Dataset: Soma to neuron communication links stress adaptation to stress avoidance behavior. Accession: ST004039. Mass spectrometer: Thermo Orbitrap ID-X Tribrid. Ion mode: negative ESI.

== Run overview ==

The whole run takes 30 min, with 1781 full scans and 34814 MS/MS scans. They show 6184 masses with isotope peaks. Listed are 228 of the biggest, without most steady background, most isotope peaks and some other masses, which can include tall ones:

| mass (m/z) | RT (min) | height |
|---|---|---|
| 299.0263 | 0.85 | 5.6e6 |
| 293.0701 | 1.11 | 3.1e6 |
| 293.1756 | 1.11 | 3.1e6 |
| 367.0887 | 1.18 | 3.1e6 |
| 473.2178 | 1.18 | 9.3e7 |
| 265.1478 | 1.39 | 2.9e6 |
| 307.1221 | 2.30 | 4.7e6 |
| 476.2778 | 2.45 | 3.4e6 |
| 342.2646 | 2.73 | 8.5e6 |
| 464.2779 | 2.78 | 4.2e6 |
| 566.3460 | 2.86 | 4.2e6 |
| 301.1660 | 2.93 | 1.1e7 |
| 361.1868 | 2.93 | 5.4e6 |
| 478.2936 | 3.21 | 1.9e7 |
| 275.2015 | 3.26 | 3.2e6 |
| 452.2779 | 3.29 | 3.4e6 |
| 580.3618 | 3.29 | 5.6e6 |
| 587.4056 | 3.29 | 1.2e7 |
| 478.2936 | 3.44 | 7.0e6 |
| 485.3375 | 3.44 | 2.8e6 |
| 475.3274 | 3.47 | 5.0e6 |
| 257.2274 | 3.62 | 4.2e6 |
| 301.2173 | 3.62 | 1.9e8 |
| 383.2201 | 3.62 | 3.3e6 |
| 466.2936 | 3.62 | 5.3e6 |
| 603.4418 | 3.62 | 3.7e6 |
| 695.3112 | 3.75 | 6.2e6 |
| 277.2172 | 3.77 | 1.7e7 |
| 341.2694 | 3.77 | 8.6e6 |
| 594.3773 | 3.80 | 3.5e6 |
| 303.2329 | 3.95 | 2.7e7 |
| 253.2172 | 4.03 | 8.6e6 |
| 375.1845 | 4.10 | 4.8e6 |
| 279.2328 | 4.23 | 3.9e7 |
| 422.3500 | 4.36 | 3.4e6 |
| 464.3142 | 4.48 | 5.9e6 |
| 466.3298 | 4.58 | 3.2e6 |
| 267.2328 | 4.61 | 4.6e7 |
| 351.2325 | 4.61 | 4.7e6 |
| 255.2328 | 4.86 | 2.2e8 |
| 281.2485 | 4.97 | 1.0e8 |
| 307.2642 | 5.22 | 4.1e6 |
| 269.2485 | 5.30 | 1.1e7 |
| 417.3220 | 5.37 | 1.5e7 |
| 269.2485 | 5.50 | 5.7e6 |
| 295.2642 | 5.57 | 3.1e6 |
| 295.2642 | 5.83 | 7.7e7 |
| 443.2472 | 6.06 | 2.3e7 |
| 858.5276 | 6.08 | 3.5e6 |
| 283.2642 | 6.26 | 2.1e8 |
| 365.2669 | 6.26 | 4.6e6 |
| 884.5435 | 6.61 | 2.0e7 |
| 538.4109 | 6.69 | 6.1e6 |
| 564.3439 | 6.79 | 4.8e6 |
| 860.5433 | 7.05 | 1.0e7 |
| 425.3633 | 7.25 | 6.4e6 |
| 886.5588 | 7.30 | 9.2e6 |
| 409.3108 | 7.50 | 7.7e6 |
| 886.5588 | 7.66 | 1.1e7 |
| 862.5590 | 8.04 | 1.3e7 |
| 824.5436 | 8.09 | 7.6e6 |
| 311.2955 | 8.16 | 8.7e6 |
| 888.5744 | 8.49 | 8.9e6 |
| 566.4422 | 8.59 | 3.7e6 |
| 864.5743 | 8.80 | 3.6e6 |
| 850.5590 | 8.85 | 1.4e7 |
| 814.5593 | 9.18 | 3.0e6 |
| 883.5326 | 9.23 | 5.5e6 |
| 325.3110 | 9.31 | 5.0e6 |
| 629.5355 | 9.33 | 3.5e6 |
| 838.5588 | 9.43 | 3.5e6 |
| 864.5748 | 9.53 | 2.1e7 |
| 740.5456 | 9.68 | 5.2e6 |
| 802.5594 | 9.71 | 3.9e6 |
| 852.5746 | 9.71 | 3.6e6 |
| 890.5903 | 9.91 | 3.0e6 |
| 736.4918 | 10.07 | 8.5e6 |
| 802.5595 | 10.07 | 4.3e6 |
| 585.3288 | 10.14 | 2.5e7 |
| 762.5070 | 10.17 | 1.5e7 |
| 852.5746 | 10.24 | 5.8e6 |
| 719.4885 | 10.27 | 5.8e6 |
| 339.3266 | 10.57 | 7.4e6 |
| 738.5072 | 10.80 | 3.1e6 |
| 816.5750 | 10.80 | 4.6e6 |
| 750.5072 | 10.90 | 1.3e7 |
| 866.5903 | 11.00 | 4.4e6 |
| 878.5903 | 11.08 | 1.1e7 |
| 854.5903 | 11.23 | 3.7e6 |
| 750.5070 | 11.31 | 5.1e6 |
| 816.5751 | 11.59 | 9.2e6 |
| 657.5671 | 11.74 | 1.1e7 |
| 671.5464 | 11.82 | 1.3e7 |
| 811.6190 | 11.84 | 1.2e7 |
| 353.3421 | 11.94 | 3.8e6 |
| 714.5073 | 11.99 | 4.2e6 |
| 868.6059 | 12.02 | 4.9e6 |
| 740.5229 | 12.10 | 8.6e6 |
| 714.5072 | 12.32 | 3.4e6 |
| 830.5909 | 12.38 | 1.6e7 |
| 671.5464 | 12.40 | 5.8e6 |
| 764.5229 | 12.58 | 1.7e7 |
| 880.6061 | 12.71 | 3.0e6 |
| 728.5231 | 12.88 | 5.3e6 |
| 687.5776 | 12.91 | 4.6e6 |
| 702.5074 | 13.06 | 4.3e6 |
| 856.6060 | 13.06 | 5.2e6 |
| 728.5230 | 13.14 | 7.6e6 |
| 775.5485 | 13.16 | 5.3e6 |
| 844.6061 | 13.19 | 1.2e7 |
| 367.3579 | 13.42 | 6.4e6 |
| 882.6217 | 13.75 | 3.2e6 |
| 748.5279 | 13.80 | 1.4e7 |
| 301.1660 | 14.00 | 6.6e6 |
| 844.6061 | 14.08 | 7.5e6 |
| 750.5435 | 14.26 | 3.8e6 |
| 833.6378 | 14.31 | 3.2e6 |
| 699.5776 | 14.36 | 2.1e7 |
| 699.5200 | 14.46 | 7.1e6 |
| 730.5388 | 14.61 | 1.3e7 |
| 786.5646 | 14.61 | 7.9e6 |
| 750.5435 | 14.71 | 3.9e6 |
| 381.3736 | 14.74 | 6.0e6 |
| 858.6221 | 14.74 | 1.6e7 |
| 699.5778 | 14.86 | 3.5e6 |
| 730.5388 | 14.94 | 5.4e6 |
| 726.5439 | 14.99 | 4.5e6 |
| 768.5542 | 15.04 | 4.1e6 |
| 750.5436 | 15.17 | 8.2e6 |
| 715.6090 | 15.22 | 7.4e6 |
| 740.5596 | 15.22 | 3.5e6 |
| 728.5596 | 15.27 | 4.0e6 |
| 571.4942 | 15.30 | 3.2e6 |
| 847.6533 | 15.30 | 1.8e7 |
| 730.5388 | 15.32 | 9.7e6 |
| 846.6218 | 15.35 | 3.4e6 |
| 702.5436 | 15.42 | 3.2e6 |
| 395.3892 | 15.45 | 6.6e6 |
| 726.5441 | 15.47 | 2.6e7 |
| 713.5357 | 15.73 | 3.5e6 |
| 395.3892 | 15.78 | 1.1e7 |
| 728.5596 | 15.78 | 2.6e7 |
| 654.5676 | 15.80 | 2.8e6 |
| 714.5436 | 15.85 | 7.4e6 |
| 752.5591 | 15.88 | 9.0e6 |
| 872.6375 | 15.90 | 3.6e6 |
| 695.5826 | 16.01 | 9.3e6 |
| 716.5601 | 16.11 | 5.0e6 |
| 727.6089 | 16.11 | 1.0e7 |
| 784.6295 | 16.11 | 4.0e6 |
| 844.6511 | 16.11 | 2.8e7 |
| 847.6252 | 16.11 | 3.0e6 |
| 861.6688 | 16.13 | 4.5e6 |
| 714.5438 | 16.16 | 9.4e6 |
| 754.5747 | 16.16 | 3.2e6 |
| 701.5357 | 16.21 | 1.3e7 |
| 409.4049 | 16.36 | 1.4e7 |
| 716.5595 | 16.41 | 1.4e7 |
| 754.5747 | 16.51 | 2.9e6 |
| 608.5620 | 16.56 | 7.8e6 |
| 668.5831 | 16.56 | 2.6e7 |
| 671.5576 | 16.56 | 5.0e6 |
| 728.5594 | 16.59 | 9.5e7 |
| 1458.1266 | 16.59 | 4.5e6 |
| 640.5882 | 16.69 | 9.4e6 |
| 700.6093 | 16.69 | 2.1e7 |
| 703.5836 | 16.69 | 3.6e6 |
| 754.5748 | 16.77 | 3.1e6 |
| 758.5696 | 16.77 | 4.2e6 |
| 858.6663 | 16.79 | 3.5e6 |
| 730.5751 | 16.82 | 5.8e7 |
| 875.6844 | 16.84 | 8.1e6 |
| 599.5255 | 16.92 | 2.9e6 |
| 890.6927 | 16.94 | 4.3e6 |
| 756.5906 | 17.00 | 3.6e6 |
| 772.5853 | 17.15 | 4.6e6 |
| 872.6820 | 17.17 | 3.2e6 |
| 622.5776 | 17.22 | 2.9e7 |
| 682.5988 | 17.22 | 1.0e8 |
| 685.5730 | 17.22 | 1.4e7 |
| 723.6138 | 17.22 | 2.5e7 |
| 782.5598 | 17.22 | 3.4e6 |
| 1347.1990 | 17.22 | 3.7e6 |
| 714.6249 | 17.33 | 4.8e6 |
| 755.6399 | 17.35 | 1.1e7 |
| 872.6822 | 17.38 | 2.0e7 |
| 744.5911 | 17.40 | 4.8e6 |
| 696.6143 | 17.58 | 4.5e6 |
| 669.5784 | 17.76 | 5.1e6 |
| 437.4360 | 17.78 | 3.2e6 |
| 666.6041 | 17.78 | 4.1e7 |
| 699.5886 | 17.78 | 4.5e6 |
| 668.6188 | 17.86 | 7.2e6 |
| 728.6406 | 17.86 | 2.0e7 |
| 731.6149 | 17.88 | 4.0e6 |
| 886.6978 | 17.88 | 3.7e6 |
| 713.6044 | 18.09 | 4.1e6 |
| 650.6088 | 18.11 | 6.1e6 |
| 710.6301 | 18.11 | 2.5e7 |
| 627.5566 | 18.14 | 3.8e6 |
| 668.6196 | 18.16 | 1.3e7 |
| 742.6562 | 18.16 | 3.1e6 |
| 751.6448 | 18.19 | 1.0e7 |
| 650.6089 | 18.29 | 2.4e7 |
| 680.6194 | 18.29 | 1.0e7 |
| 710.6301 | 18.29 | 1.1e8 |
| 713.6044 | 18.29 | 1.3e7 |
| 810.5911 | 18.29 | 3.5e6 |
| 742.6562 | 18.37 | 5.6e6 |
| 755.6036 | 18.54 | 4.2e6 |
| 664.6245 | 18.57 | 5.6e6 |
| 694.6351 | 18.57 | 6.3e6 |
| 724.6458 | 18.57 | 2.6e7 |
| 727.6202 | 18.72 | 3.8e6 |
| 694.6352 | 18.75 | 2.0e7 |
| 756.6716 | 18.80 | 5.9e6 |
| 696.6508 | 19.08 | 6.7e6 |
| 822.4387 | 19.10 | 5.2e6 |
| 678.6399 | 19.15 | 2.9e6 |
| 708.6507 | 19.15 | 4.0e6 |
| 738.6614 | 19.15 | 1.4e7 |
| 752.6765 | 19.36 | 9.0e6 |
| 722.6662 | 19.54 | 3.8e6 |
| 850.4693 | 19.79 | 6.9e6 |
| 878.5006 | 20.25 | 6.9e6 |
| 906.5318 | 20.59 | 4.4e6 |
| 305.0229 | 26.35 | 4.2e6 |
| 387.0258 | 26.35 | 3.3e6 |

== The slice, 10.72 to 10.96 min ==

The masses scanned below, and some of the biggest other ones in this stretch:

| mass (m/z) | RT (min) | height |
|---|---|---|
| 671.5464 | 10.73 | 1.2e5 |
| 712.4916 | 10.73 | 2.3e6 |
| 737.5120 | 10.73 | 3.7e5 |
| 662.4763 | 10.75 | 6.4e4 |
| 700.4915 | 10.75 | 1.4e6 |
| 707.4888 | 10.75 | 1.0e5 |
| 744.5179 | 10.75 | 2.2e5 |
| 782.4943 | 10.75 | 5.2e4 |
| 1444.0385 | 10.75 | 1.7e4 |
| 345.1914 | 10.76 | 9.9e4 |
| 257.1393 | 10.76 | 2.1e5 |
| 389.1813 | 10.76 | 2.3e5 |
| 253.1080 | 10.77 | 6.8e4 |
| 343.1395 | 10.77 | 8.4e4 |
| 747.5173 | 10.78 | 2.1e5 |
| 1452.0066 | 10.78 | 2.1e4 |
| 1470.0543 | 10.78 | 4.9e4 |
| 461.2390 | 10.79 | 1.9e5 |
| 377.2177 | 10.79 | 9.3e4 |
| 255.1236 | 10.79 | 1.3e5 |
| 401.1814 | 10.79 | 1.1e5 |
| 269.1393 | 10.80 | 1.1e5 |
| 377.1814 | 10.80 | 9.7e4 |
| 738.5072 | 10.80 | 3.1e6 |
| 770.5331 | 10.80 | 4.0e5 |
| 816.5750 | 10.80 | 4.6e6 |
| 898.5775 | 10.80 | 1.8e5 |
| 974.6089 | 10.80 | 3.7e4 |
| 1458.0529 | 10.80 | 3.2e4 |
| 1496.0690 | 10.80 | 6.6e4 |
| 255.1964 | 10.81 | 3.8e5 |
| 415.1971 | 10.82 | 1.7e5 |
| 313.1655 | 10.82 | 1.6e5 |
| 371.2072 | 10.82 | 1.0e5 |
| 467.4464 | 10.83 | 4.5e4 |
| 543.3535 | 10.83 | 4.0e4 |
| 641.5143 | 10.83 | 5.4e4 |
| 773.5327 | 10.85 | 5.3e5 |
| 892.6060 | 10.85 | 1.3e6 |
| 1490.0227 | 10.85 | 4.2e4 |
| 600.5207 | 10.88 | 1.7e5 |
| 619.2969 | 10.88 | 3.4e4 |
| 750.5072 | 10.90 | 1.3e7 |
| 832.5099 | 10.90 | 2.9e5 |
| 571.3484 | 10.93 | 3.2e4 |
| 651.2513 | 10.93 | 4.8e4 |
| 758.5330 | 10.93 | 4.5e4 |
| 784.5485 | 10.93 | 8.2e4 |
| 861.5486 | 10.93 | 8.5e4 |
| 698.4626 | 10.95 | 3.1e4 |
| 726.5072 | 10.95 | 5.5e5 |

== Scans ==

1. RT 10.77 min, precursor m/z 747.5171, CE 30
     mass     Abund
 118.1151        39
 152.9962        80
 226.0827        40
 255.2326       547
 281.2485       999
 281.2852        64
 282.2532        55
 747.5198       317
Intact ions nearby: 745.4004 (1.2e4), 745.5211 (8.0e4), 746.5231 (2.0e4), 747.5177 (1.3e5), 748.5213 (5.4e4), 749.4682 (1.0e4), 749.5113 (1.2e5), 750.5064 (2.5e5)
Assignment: The fragments point to phosphatidylglycerol (or its isomer BMP): PG 16:0_18:1, C40H77O10P, [M-H]-. Double-bond positions are not determined.
Peak formulas, by exact mass: 747.5198 = C40H76O10P- precursor | 281.2852 = C19H37O- | 281.2485 = C18H33O2- | 255.2326 = C16H31O2- | 152.9962 = C3H6O5P-

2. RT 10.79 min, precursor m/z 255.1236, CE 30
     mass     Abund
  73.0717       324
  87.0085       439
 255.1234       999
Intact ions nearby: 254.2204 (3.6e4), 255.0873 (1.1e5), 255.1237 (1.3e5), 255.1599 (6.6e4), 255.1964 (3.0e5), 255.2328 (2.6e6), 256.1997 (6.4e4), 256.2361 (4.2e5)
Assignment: Best ion formula, uncertain: C13H19O5-. A better scan would help confirm this. The spectrum may be mixed.
Peak formulas, by exact mass: 255.1234 = C13H19O5- precursor | 87.0085 = C3H3O3- (C10H16O2 lost)

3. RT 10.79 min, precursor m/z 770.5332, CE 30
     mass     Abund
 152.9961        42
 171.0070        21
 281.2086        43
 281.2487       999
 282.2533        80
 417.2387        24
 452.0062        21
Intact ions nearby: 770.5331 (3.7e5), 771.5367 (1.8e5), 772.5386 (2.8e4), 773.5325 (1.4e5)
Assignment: Best ion formula, uncertain: C42H77NO9P-.
Peak formulas, by exact mass: 281.2487 = C18H33O2- | 152.9961 = C3H6O5P-

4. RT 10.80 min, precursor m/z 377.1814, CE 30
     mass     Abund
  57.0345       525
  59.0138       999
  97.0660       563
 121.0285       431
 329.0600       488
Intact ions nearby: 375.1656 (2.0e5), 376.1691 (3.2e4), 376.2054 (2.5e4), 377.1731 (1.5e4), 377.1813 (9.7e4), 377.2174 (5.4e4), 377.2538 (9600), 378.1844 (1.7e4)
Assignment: Best ion formula, uncertain: C17H29O9-.
Peak formulas, by exact mass: 97.0660 = C6H9O- | 59.0138 = C2H3O2- | 57.0345 = C3H5O-

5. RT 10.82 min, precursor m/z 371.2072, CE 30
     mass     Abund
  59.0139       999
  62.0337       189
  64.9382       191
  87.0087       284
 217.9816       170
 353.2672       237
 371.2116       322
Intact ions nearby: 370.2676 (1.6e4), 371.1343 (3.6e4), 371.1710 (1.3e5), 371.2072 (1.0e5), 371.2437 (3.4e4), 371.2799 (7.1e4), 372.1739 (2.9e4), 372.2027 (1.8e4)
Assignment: Ion formula C19H31O7-; adduct and structure open. A better scan would help confirm this. The spectrum may be mixed.
Peak formulas, by exact mass: 371.2116 = C19H31O7- precursor | 87.0087 = C3H3O3- | 59.0139 = C2H3O2-

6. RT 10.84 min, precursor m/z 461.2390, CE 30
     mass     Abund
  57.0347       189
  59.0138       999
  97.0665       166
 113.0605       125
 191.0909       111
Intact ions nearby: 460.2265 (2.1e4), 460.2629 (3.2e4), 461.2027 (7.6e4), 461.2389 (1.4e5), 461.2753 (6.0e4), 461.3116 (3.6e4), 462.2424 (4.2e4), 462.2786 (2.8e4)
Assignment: Best ion formula, uncertain: C22H37O10-. The spectrum may be mixed.
Peak formulas, by exact mass: 113.0605 = C6H9O2- | 97.0665 = C6H9O- | 59.0138 = C2H3O2- | 57.0347 = C3H5O-

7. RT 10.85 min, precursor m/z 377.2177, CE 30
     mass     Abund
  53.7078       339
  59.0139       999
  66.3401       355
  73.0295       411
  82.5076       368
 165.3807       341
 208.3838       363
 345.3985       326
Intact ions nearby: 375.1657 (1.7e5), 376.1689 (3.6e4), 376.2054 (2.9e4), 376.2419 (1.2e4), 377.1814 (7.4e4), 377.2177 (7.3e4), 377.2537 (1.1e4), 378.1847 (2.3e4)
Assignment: Ion formula C18H33O8-; adduct and structure open. Some main peaks are unassigned, so the spectrum may be mixed. The spectrum may be mixed.

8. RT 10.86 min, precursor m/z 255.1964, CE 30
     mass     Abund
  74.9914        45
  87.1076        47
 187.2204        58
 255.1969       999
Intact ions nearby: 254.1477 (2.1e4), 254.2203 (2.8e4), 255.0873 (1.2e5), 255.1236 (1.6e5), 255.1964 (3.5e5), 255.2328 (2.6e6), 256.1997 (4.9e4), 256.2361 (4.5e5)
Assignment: Ion formula C15H27O3-; adduct and structure open. A better scan would help confirm this. The spectrum may be mixed.

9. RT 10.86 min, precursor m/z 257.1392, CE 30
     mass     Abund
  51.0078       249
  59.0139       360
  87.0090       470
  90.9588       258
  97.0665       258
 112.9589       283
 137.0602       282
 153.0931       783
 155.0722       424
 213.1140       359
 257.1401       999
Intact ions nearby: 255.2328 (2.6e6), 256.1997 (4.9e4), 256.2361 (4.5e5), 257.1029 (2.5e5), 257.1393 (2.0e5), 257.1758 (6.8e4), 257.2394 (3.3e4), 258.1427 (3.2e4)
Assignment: Ion formula C13H21O5-; adduct and structure open. A better scan would help confirm this. The spectrum may be mixed.
Peak formulas, by exact mass: 257.1401 = C13H21O5- precursor | 213.1140 = C11H17O4- (C2H4O lost) | 155.0722 = C8H11O3- (C5H10O2 lost) | 153.0931 = C9H13O2- (C4H8O3 lost) | 137.0602 = C8H9O2- (C5H12O3 lost) | 97.0665 = C6H9O- (C7H12O4 lost) | 87.0090 = C3H3O3- (C10H18O2 lost) | 59.0139 = C2H3O2- (C11H18O3 lost)

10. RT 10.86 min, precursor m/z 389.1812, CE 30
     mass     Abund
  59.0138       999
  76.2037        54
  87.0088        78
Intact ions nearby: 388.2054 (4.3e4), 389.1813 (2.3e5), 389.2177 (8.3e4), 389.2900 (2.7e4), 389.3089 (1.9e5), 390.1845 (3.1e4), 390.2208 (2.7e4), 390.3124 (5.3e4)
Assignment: Best ion formula, uncertain: C18H29O9-. The spectrum may be mixed.
Peak formulas, by exact mass: 87.0088 = C3H3O3- | 59.0138 = C2H3O2-

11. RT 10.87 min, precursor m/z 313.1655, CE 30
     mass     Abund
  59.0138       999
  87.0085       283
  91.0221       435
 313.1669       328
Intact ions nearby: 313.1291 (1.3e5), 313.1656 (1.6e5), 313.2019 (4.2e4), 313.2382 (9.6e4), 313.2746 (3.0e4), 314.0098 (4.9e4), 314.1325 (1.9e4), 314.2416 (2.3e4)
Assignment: Best ion formula, uncertain: C16H25O6-. A better scan would help confirm this. The spectrum may be mixed.
Peak formulas, by exact mass: 313.1669 = C16H25O6- precursor | 87.0085 = C3H3O3- | 59.0138 = C2H3O2-

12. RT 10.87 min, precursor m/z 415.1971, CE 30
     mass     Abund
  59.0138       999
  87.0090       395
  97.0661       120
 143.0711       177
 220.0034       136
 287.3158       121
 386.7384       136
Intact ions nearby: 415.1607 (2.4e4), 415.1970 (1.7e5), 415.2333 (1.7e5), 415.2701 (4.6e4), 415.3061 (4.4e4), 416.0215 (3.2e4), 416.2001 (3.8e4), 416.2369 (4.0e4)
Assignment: Best ion formula, uncertain: C20H31O9-. The spectrum may be mixed.
Peak formulas, by exact mass: 143.0711 = C7H11O3- | 97.0661 = C6H9O- | 87.0090 = C3H3O3- | 59.0138 = C2H3O2-

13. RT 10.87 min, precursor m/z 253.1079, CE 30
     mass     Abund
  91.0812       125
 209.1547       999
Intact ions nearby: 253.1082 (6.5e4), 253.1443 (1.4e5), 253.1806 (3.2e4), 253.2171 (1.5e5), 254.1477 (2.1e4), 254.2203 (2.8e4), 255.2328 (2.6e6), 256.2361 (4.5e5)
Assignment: Best ion formula, uncertain: C13H17O5-. Another ion of the same compound would help confirm this. The spectrum may be mixed.

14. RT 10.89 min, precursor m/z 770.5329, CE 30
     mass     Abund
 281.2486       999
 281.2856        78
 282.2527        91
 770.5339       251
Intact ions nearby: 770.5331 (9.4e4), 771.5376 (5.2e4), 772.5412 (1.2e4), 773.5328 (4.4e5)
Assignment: Best ion formula, uncertain: C42H77NO9P-.
Peak formulas, by exact mass: 770.5339 = C42H77NO9P- precursor | 281.2856 = C19H37O- | 281.2486 = C18H33O2-

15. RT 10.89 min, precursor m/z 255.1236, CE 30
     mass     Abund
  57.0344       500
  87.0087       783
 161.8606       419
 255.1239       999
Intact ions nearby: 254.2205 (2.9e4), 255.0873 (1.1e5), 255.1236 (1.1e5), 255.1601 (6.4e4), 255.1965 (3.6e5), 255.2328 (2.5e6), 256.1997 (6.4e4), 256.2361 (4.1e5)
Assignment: Best ion formula, uncertain: C13H19O5-. The spectrum may be mixed.
Peak formulas, by exact mass: 255.1239 = C13H19O5- precursor | 87.0087 = C3H3O3- (C10H16O2 lost) | 57.0344 = C3H5O- (C10H14O4 lost)

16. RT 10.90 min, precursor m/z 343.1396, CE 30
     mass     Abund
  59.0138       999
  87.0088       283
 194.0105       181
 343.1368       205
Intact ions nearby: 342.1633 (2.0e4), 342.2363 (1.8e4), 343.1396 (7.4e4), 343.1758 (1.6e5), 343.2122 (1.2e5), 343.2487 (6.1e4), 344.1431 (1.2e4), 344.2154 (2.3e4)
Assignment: Best ion formula, uncertain: C16H23O8-. The spectrum may be mixed.
Peak formulas, by exact mass: 343.1368 = C16H23O8- precursor | 87.0088 = C3H3O3- | 59.0138 = C2H3O2-

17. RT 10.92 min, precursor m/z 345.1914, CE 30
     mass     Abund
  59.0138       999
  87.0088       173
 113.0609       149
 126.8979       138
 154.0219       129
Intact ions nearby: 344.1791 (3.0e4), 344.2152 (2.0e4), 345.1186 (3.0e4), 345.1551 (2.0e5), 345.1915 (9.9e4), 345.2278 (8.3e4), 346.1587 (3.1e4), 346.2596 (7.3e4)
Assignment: Best ion formula, uncertain: C17H29O7-. The spectrum may be mixed.
Peak formulas, by exact mass: 113.0609 = C6H9O2- | 87.0088 = C3H3O3- | 59.0138 = C2H3O2-

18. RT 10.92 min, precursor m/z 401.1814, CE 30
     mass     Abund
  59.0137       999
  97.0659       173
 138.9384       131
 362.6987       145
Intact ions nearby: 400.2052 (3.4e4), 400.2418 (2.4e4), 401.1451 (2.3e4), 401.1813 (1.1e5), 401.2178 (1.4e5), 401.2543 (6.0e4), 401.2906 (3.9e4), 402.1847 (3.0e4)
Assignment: Best ion formula, uncertain: C19H29O9-. The spectrum may be mixed.
Peak formulas, by exact mass: 97.0659 = C6H9O- | 59.0137 = C2H3O2-

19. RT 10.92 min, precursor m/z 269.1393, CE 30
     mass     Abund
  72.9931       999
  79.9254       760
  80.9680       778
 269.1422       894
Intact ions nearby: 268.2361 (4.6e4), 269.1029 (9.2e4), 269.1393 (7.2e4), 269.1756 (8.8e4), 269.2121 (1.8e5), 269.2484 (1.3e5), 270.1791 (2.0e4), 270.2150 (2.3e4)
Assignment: Best ion formula, uncertain: C14H21O5-. A better scan would help confirm this. The spectrum may be mixed.

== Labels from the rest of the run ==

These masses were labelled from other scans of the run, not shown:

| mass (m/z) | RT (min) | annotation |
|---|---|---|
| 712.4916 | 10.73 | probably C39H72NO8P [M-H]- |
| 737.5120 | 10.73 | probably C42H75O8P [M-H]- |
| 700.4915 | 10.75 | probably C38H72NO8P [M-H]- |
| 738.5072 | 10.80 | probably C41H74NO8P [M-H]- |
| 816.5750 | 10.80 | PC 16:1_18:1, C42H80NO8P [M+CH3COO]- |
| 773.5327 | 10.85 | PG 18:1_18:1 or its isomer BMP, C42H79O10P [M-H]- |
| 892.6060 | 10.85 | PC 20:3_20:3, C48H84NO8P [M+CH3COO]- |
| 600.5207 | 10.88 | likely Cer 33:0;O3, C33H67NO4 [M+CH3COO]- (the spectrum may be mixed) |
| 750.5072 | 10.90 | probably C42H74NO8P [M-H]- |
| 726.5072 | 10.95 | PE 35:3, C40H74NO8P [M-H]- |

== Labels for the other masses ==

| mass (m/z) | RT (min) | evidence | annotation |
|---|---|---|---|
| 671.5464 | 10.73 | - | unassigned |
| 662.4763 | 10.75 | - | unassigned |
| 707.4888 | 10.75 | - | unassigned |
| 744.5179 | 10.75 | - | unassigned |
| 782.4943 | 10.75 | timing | probably [M-H+CH3COONa]- of the molecule that gives 700.4915 (C38H72NO8P) |
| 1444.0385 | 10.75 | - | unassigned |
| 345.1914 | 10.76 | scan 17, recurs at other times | tentatively C17H29O7- (the spectrum may be mixed) (perhaps background, or a peak's tail) |
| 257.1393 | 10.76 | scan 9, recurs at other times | probably C13H21O5- (the spectrum may be mixed) (perhaps background, or a peak's tail) |
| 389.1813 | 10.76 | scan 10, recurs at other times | tentatively C18H29O9- (the spectrum may be mixed) (perhaps background, or a peak's tail) |
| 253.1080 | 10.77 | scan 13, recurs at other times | tentatively C13H17O5- (the spectrum may be mixed) (perhaps background, or a peak's tail) |
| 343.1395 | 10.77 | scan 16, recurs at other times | tentatively C16H23O8- (the spectrum may be mixed) (perhaps background, or a peak's tail) |
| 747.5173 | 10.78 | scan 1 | PG 16:0_18:1 or its isomer BMP, C40H77O10P [M-H]- |
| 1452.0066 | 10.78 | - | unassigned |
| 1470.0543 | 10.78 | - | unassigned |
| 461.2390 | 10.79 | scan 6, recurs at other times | tentatively C22H37O10- (the spectrum may be mixed) (perhaps background, or a peak's tail) |
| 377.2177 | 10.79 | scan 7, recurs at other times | probably C18H33O8- (the spectrum may be mixed) (perhaps background, or a peak's tail) |
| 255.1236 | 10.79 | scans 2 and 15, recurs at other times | tentatively C13H19O5- (the spectrum may be mixed) (perhaps background, or a peak's tail) |
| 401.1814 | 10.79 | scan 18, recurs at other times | tentatively C19H29O9- (the spectrum may be mixed) (perhaps background, or a peak's tail) |
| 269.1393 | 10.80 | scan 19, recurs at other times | tentatively C14H21O5- (the spectrum may be mixed) (perhaps background, or a peak's tail) |
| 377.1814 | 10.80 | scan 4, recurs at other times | tentatively C17H29O9- (perhaps background, or a peak's tail) |
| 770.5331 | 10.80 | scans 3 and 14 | tentatively C42H77NO9P- |
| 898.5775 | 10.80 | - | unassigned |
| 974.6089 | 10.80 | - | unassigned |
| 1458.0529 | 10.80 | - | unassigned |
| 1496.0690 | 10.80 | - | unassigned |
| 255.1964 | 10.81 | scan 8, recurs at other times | probably C15H27O3- (the spectrum may be mixed) (perhaps background, or a peak's tail) |
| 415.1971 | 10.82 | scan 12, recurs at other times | tentatively C20H31O9- (the spectrum may be mixed) (perhaps background, or a peak's tail) |
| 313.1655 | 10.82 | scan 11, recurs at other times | tentatively C16H25O6- (the spectrum may be mixed) (perhaps background, or a peak's tail) |
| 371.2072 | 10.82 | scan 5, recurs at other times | probably C19H31O7- (the spectrum may be mixed) (perhaps background, or a peak's tail) |
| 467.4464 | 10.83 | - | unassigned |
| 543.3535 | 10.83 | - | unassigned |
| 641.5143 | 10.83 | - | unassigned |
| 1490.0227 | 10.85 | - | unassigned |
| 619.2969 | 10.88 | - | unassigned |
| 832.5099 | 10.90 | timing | probably [M-H+CH3COONa]- of the molecule that gives 750.5072 (C42H74NO8P) |
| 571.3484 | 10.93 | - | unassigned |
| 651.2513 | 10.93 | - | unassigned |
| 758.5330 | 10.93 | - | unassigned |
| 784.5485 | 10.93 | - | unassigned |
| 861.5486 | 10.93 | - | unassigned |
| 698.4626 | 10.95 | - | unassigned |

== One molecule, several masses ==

- At 10.75 min, 2 masses probably come from one molecule, C38H72NO8P: 700.4915 [M-H]- and 782.4943 [M-H+CH3COONa]-.
- At 10.90 min, 2 masses probably come from one molecule, C42H74NO8P: 750.5072 [M-H]- and 832.5099 [M-H+CH3COONa]-.